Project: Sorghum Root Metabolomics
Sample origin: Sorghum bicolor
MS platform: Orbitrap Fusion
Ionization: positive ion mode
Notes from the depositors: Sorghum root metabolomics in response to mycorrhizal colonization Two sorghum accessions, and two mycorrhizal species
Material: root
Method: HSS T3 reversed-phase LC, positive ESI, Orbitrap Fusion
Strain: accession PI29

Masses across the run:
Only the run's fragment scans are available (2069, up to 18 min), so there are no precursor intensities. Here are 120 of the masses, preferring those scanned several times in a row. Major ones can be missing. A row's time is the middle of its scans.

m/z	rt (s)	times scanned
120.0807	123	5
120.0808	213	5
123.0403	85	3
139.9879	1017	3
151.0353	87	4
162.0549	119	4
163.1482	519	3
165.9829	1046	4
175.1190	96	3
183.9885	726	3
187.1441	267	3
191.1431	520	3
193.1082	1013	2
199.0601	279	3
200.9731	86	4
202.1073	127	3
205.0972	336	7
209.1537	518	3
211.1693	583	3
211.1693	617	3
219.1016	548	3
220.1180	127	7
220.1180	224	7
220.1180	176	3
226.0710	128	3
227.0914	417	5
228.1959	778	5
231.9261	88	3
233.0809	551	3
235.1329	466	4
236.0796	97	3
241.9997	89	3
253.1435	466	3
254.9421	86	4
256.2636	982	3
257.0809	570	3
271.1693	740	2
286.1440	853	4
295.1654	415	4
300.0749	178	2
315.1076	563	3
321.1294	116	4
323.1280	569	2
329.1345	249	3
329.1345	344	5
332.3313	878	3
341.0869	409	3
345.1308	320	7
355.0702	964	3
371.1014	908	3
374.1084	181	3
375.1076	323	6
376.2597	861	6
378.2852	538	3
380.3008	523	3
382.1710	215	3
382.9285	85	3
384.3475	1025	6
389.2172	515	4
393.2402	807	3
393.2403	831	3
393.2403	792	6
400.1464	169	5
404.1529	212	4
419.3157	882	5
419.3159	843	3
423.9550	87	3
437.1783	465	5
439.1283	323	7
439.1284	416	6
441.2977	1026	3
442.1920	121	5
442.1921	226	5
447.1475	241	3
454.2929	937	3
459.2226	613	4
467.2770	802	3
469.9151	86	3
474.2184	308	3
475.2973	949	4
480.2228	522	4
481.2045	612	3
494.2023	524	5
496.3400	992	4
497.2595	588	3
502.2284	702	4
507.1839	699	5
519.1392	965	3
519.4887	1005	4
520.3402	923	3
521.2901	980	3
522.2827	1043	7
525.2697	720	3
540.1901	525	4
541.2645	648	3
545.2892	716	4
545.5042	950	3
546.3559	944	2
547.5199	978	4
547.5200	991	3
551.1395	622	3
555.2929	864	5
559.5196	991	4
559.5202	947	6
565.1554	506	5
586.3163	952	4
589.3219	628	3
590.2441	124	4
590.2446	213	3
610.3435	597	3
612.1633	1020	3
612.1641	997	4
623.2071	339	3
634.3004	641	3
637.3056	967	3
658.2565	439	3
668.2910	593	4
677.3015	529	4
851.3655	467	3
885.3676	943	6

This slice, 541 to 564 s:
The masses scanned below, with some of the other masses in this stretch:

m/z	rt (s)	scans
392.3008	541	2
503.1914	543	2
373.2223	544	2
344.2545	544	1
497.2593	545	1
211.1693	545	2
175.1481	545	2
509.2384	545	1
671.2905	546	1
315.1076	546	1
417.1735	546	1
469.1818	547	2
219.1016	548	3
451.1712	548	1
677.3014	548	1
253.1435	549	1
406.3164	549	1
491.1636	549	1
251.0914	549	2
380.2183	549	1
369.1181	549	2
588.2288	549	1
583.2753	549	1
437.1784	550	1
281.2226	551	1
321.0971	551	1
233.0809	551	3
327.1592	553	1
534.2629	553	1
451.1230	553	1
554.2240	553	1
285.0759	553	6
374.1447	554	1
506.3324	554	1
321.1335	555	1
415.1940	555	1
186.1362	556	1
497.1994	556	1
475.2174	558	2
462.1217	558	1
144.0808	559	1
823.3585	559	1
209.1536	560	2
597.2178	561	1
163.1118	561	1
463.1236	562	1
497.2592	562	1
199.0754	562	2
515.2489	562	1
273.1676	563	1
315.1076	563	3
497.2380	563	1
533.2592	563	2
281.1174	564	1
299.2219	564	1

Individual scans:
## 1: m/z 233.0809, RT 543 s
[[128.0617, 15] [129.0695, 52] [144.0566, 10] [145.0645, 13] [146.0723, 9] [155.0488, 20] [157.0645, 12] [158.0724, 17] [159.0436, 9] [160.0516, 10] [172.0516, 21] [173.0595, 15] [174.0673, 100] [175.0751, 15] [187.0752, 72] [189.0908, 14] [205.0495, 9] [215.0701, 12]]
Likely formula C13H12O4 ([M+H]+, ion C13H13O4+). Estimated probability 0.75.
Peak formulas, by exact mass: 215.0701: C13H11O3+ (H2O lost); 205.0495: C11H9O4+ (C2H4 lost); 189.0908: C12H13O2+ (CO2 lost); 187.0752: C12H11O2+ (CH2O2 lost); 175.0751: C11H11O2+ (C2H2O2 lost); 174.0673: C11H10O2+•; 173.0595: C11H9O2+ (C2H4O2 lost); 172.0516: C11H8O2+•; 159.0436: C10H7O2+ (C3H6O2 lost); 158.0724: C11H10O+•; 157.0645: C11H9O+ (C2H4O3 lost); 155.0488: C11H7O+ (C2H6O3 lost); 145.0645: C10H9O+ (C3H4O3 lost); 129.0695: C10H9+; 128.0617: C10H8+•

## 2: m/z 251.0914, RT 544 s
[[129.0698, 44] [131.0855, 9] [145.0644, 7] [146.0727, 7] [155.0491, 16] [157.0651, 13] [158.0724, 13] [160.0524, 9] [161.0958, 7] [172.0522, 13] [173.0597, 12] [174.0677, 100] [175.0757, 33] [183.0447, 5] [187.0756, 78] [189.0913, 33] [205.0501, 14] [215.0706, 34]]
Likely formula C13H14O5 ([M+H]+, ion C13H15O5+). Estimated probability 0.98.
Peak formulas, by exact mass: 215.0706: C13H11O3+ (2 H2O lost); 189.0913: C12H13O2+ (CH2O3 lost); 187.0756: C12H11O2+ (CH2O2 + H2O lost); 175.0757: C11H11O2+ (C2H4O3 lost); 174.0677: C11H10O2+•; 173.0597: C11H9O2+ (C2H6O3 lost); 172.0522: C11H8O2+•; 161.0958: C11H13O+ (C2H2O4 lost); 158.0724: C11H10O+•; 157.0651: C11H9O+ (C2H6O4 lost); 155.0491: C11H7O+; 145.0644: C10H9O+; 131.0855: C10H11+; 129.0698: C10H9+

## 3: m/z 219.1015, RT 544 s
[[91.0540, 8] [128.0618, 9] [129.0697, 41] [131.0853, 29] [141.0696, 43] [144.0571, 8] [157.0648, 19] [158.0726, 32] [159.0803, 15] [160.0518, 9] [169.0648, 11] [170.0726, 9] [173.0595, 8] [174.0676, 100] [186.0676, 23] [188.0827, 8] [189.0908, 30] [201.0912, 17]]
Composition C13H15O3+; not identified further. May be an in-source fragment. Estimated probability 1.00.
Peak formulas, by exact mass: 201.0912: C13H13O2+ (H2O lost); 189.0908: C12H13O2+ (CH2O lost); 186.0676: C12H10O2+•; 174.0676: C11H10O2+•; 173.0595: C11H9O2+ (C2H6O lost); 169.0648: C12H9O+; 159.0803: C11H11O+ (C2H4O2 lost); 158.0726: C11H10O+•; 157.0648: C11H9O+ (C2H6O2 lost); 141.0696: C11H9+ (C2H6O3 lost); 131.0853: C10H11+ (C3H4O3 lost); 129.0697: C10H9+ (C3H6O3 lost); 91.0540: C7H7+

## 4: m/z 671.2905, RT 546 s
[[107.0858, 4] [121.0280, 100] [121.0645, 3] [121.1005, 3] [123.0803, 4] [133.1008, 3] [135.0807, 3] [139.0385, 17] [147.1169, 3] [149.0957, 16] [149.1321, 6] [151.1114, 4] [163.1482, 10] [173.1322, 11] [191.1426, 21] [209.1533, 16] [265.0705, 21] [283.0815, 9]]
Low-mass fragments fit 173.1322 C13H17+, 149.1321 C11H17+, 149.0957 C10H13O+, 139.0385 C7H7O3+. No confident formula. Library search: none.

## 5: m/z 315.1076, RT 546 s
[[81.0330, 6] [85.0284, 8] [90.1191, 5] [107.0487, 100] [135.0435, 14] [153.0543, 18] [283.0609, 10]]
Likely formula C14H18O8 ([M+H]+, ion C14H19O8+). Estimated probability 0.73.
Peak formulas, by exact mass: 153.0543: C8H9O3+; 135.0435: C8H7O2+; 107.0487: C7H7O+; 85.0284: C4H5O2+; 81.0330: C5H5O+

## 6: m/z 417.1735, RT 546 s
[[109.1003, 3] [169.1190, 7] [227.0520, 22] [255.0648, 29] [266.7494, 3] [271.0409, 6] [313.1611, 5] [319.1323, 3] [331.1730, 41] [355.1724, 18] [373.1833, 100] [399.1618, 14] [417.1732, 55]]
Likely formula C17H30O10 ([M+Na]+, ion C17H30NaO10+).

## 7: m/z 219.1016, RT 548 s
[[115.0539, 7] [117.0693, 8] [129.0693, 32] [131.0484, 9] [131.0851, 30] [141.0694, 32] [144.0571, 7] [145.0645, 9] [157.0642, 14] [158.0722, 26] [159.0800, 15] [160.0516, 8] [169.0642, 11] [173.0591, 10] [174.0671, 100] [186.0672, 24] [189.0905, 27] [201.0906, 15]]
Composition C13H15O3+; not identified further. May be an in-source fragment. Estimated probability 1.00.
Peak formulas, by exact mass: 201.0906: C13H13O2+ (H2O lost); 189.0905: C12H13O2+ (CH2O lost); 186.0672: C12H10O2+•; 174.0671: C11H10O2+•; 173.0591: C11H9O2+ (C2H6O lost); 169.0642: C12H9O+; 159.0800: C11H11O+ (C2H4O2 lost); 158.0722: C11H10O+•; 157.0642: C11H9O+ (C2H6O2 lost); 145.0645: C10H9O+ (C3H6O2 lost); 141.0694: C11H9+ (C2H6O3 lost); 131.0851: C10H11+ (C3H4O3 lost); 131.0484: C9H7O+ (C4H8O2 lost); 129.0693: C10H9+ (C3H6O3 lost); 117.0693: C9H9+; 115.0539: C9H7+

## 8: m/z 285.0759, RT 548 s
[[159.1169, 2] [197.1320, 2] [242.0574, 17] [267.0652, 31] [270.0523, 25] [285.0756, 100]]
Likely formula C16H12O5 ([M+H]+, ion C16H13O5+). Estimated probability 0.98.
Peak formulas, by exact mass: 285.0756: C16H13O5+ precursor; 270.0523: C15H10O5+•; 267.0652: C16H11O4+ (H2O lost); 242.0574: C14H10O4+•

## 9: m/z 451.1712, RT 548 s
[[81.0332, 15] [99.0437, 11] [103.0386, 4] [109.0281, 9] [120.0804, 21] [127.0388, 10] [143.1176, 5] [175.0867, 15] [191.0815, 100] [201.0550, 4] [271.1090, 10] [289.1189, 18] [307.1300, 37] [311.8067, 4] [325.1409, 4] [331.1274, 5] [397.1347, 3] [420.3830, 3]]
Best ion formula, uncertain: C21H27N2O9+. Another ion of the same compound would help confirm this. Estimated probability 0.83.
Peak formulas, by exact mass: 331.1274: C17H19N2O5+; 201.0550: C12H9O3+; 191.0815: C10H11N2O2+; 175.0867: C10H11N2O+; 143.1176: C7H15N2O+; 127.0388: C6H7O3+; 120.0804: C8H10N+; 109.0281: C6H5O2+; 103.0386: C4H7O3+; 99.0437: C5H7O2+; 81.0332: C5H5O+

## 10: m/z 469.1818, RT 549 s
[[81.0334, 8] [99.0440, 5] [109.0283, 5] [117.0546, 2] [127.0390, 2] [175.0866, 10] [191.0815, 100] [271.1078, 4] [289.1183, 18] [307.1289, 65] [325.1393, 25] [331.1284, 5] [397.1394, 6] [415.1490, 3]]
Best ion formula, uncertain: C21H29N2O10+. Estimated probability 0.85.
Peak formulas, by exact mass: 397.1394: C21H21N2O6+; 331.1284: C17H19N2O5+; 325.1393: C15H21N2O6+; 307.1289: C15H19N2O5+; 289.1183: C15H17N2O4+; 271.1078: C15H15N2O3+; 191.0815: C10H11N2O2+; 175.0866: C10H11N2O+; 109.0283: C6H5O2+; 99.0440: C5H7O2+; 81.0334: C5H5O+

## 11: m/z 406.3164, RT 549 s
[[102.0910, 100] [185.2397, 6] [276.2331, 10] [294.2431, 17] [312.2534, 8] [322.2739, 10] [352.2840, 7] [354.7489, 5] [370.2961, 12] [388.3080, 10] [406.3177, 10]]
Likely formula C21H43NO6 ([M+H]+, ion C21H44NO6+). Estimated probability 0.85.
Peak formulas, by exact mass: 406.3177: C21H44NO6+ precursor; 352.2840: C21H38NO3+ (3 H2O lost); 322.2739: C20H36NO2+; 312.2534: C18H34NO3+; 102.0910: C5H12NO+

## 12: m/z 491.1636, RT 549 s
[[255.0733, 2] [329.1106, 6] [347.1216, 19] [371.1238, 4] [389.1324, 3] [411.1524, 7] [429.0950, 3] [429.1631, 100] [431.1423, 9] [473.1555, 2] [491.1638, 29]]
Best ion formula, uncertain: C21H28N2NaO10+. Another ion of the same compound would help confirm this. Estimated probability 0.83.
Peak formulas, by exact mass: 491.1638: C21H28N2NaO10+ precursor; 431.1423: C19H24N2NaO8+ (C2H4O2 lost); 429.1631: C20H26N2NaO7+ (CH2O3 lost); 411.1524: C20H24N2NaO6+ (CH4O4 lost); 329.1106: C15H18N2NaO5+

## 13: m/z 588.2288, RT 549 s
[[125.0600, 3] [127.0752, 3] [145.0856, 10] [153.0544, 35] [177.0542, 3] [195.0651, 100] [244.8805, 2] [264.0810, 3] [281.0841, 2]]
Best ion formula, uncertain: C26H38NO14+. Estimated probability 0.63.
Peak formulas, by exact mass: 195.0651: C10H11O4+; 153.0544: C8H9O3+; 145.0856: C7H13O3+

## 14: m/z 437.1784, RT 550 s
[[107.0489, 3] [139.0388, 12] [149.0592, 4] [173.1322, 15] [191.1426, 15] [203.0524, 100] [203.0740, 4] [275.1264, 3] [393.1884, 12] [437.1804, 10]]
Likely formula C20H30O9 ([M+Na]+, ion C20H30NaO9+). Estimated probability 0.84.
Peak formulas, by exact mass: 437.1804: C20H30NaO9+ precursor; 393.1884: C19H30NaO7+ (CO2 lost); 203.0524: C6H12NaO6+; 191.1426: C13H19O+; 173.1322: C13H17+; 149.0592: C9H9O2+; 139.0388: C7H7O3+

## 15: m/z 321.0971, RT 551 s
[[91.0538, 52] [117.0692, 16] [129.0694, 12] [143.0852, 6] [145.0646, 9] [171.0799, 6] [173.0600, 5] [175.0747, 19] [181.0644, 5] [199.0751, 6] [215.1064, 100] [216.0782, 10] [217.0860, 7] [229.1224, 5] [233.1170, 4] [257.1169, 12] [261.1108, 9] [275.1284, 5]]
Best ion formula, uncertain: C16H17O7+. Estimated probability 0.52.
Peak formulas, by exact mass: 233.1170: C14H17O3+ (C2O4 lost); 217.0860: C13H13O3+; 215.1064: C14H15O2+; 199.0751: C13H11O2+; 181.0644: C13H9O+; 175.0747: C11H11O2+; 173.0600: C11H9O2+; 171.0799: C12H11O+; 145.0646: C10H9O+; 143.0852: C11H11+; 129.0694: C10H9+; 117.0692: C9H9+; 91.0538: C7H7+

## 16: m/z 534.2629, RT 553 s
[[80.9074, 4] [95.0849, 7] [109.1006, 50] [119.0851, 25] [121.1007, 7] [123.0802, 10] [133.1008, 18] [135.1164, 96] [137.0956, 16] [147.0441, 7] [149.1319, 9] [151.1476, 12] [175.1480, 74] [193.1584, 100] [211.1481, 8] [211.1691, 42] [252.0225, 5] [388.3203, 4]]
Low-mass fragments fit 151.1476 C11H19+, 149.1319 C11H17+, 137.0956 C9H13O+, 135.1164 C10H15+, 133.1008 C10H13+, 123.0802 C8H11O+, 121.1007 C9H13+, 119.0851 C9H11+, 109.1006 C8H13+, 95.0849 C7H11+. Formula candidates: C35H36NO4+, score 0.11; C27H40N3O6S+, score 0.09. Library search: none.

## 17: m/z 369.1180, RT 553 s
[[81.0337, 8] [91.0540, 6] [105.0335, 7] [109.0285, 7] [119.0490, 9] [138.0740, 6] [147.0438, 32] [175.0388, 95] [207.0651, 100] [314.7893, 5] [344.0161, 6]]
Composition C17H21O9+; not identified further. Estimated probability 1.00.
Peak formulas, by exact mass: 207.0651: C11H11O4+; 175.0388: C10H7O3+; 147.0438: C9H7O2+; 119.0490: C8H7O+; 109.0285: C6H5O2+; 105.0335: C7H5O+; 91.0540: C7H7+; 81.0337: C5H5O+

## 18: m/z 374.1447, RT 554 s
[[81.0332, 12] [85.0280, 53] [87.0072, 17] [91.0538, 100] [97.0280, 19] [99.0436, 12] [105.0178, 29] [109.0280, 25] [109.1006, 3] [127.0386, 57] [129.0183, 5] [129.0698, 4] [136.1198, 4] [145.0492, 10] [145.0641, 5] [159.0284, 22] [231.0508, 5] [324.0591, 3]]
Tentatively O=C(O)CC(=O)OCC1OC(OCc2ccccc2)C(O)C(O)C1O or a related isomer (C16H20O9, [M+NH4]+). Estimated probability 0.56.
Peak formulas, by exact mass: 159.0284: C6H7O5+; 145.0641: C10H9O+; 145.0492: C6H9O4+; 129.0183: C5H5O4+; 127.0386: C6H7O3+; 109.0280: C6H5O2+; 105.0178: C3H5O4+; 99.0436: C5H7O2+; 97.0280: C5H5O2+; 91.0538: C7H7+; 87.0072: C3H3O3+; 85.0280: C4H5O2+; 81.0332: C5H5O+

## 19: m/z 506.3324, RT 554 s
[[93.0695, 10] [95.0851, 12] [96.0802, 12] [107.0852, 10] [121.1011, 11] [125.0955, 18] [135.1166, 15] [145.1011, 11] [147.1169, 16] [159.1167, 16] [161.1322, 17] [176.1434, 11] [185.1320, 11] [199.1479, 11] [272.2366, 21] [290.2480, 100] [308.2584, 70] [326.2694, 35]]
Low-mass fragments fit 161.1322 C12H17+, 159.1167 C12H15+, 145.1011 C11H13+, 135.1166 C10H15+, 125.0955 C8H13O+, 121.1011 C9H13+, 107.0852 C8H11+, 96.0802 C6H10N+, 95.0851 C7H11+, 93.0695 C7H9+. No confident formula. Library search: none.

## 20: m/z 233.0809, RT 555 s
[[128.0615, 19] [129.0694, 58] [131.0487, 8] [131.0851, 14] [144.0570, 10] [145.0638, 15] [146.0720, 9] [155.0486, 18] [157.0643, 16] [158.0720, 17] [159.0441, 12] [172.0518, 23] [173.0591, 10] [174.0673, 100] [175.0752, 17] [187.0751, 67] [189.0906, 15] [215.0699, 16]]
Elutes with scan 2, and the two masses fit one molecule, C13H14O5, as [M+H]+ there and [M+H-H2O]+ here. That would make the ion C13H13O4+.
Peak formulas, by exact mass: 215.0699: C13H11O3+ (H2O lost); 189.0906: C12H13O2+ (CO2 lost); 187.0751: C12H11O2+ (CH2O2 lost); 175.0752: C11H11O2+ (C2H2O2 lost); 174.0673: C11H10O2+•; 173.0591: C11H9O2+ (C2H4O2 lost); 172.0518: C11H8O2+•; 159.0441: C10H7O2+ (C3H6O2 lost); 158.0720: C11H10O+•; 157.0643: C11H9O+ (C2H4O3 lost); 155.0486: C11H7O+ (C2H6O3 lost); 145.0638: C10H9O+ (C3H4O3 lost); 131.0851: C10H11+; 131.0487: C9H7O+; 129.0694: C10H9+; 128.0615: C10H8+•

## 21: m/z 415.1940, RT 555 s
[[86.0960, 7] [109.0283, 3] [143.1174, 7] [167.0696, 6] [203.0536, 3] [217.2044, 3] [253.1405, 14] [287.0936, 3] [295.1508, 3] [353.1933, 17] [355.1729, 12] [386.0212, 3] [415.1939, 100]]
Neutral losses: C2H4O2 to 355.1729, C6H10O5 to 253.1405. Low-mass fragments fit 143.1174 C7H15N2O+, 109.0283 C6H5O2+, 86.0960 C5H12N+. Possible markers: 86.0960 (leucine or isoleucine immonium). No confident formula. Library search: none.

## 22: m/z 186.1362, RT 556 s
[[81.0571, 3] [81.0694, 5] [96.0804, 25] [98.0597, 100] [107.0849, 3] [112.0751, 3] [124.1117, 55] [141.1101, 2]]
Low-mass fragments fit 124.1117 C8H14N+. No confident formula. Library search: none.

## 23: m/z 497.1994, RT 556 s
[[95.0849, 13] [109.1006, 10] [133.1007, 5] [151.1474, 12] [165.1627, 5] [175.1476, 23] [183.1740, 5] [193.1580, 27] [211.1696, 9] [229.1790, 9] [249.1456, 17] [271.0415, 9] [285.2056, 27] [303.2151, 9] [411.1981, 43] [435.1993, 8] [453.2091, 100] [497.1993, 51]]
Best ion formula, uncertain: C22H34NaO11+. Estimated probability 0.74.
Peak formulas, by exact mass: 497.1993: C22H34NaO11+ precursor; 453.2091: C21H34NaO9+ (CO2 lost); 411.1981: C19H32NaO8+ (C3H2O3 lost); 303.2151: C16H31O5+; 285.2056: C16H29O4+; 271.0415: C9H12NaO8+; 249.1456: C13H22NaO3+; 229.1790: C13H25O3+; 211.1696: C13H23O2+; 193.1580: C13H21O+; 183.1740: C12H23O+; 175.1476: C13H19+; 165.1627: C12H21+; 151.1474: C11H19+; 133.1007: C10H13+; 109.1006: C8H13+; 95.0849: C7H11+

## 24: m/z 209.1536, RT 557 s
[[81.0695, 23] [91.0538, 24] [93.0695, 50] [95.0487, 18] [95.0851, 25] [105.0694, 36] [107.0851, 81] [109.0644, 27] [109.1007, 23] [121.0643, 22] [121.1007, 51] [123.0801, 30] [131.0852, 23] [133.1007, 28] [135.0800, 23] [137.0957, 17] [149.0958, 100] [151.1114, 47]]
Composition C13H21O2+; not identified further. Estimated probability 1.00.
Peak formulas, by exact mass: 151.1114: C10H15O+ (C3H6O lost); 149.0958: C10H13O+ (C3H8O lost); 137.0957: C9H13O+ (C4H8O lost); 135.0800: C9H11O+ (C4H10O lost); 133.1007: C10H13+ (C3H8O2 lost); 131.0852: C10H11+; 123.0801: C8H11O+ (C5H10O lost); 121.1007: C9H13+ (C4H8O2 lost); 121.0643: C8H9O+ (C5H12O lost); 109.1007: C8H13+; 109.0644: C7H9O+; 107.0851: C8H11+; 105.0694: C8H9+; 95.0851: C7H11+; 95.0487: C6H7O+; 93.0695: C7H9+; 91.0538: C7H7+; 81.0695: C6H9+

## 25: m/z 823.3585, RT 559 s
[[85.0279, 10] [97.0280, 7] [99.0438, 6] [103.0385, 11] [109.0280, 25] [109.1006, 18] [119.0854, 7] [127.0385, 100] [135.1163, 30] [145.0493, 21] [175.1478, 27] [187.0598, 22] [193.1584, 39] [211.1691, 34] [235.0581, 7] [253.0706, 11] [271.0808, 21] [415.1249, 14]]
Low-mass fragments fit 145.0493 C6H9O4+, 135.1163 C10H15+, 127.0385 C6H7O3+, 119.0854 C9H11+, 109.1006 C8H13+, 109.0280 C6H5O2+, 103.0385 C4H7O3+, 99.0438 C5H7O2+, 97.0280 C5H5O2+, 85.0279 C4H5O2+. No confident formula. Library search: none.

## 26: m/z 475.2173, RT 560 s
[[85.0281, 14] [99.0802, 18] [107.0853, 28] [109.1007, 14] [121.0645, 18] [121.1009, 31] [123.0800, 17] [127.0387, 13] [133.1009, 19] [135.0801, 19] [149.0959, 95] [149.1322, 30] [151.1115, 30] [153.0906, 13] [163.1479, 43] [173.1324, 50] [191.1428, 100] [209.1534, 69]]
Composition C22H35O11+; not identified further. Estimated probability 1.00.
Peak formulas, by exact mass: 209.1534: C13H21O2+; 191.1428: C13H19O+; 173.1324: C13H17+; 163.1479: C12H19+; 153.0906: C9H13O2+; 151.1115: C10H15O+; 149.1322: C11H17+; 149.0959: C10H13O+; 135.0801: C9H11O+; 133.1009: C10H13+; 127.0387: C6H7O3+; 123.0800: C8H11O+; 121.1009: C9H13+; 121.0645: C8H9O+; 109.1007: C8H13+; 107.0853: C8H11+; 99.0802: C6H11O+; 85.0281: C4H5O2+

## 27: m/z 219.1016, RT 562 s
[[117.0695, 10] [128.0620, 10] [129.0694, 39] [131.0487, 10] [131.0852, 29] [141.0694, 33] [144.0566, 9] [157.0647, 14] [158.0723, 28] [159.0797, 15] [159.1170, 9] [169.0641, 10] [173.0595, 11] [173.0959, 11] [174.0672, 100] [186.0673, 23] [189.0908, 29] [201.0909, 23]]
Composition C13H15O3+; not identified further. Estimated probability 1.00.
Peak formulas, by exact mass: 201.0909: C13H13O2+ (H2O lost); 189.0908: C12H13O2+ (CH2O lost); 186.0673: C12H10O2+•; 174.0672: C11H10O2+•; 173.0959: C12H13O+ (CH2O2 lost); 173.0595: C11H9O2+ (C2H6O lost); 169.0641: C12H9O+; 159.0797: C11H11O+ (C2H4O2 lost); 158.0723: C11H10O+•; 157.0647: C11H9O+ (C2H6O2 lost); 141.0694: C11H9+ (C2H6O3 lost); 131.0852: C10H11+ (C3H4O3 lost); 131.0487: C9H7O+ (C4H8O2 lost); 129.0694: C10H9+ (C3H6O3 lost); 128.0620: C10H8+•; 117.0695: C9H9+

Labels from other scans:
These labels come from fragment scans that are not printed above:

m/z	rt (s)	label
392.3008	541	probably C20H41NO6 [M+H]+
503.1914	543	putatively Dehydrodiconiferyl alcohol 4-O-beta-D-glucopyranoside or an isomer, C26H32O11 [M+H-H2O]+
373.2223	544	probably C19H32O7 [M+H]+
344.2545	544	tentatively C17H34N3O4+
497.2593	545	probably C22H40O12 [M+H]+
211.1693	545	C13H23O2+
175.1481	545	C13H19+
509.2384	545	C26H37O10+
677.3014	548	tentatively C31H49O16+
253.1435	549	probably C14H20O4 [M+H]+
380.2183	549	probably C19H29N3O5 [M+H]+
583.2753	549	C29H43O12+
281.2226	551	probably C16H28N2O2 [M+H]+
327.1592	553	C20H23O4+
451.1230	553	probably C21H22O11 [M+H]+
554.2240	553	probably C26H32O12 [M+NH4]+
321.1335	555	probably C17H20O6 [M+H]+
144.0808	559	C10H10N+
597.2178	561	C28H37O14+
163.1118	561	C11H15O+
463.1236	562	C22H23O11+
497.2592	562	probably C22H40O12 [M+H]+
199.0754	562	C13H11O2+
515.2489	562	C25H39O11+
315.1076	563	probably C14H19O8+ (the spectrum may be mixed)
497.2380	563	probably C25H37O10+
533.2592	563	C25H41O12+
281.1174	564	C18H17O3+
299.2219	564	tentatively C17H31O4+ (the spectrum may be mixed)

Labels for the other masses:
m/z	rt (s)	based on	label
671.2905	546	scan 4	unlabelled
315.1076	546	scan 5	probably C14H18O8 [M+H]+
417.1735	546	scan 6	probably C17H30O10 [M+Na]+
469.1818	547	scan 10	tentatively C21H29N2O10+
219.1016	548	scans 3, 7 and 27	C13H15O3+
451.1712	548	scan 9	tentatively C21H27N2O9+
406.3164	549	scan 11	probably C21H43NO6 [M+H]+
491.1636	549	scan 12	tentatively C21H28N2NaO10+
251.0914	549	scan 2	probably C13H14O5 [M+H]+
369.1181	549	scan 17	C17H21O9+
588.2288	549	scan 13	tentatively C26H38NO14+
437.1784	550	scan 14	probably C20H30O9 [M+Na]+
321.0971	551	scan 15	tentatively C16H17O7+
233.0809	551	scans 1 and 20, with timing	probably [M+H-H2O]+ of the molecule that gives 251.0914 (C13H14O5)
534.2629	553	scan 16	unlabelled
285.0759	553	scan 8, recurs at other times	probably C16H12O5 [M+H]+ (perhaps background, or a peak's tail)
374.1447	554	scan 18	tentatively O=C(O)CC(=O)OCC1OC(OCc2ccccc2)C(O)C(O)C1O or an isomer, C16H20O9 [M+NH4]+
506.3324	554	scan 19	unlabelled
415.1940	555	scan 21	unlabelled
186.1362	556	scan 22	unlabelled
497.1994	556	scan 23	tentatively C22H34NaO11+
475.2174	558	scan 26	C22H35O11+
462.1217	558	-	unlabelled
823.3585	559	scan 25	unlabelled
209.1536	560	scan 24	C13H21O2+
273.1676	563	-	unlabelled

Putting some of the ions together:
- At 549 s, 2 masses probably come from one molecule, C13H14O5: 251.0914 [M+H]+ and 233.0809 [M+H-H2O]+.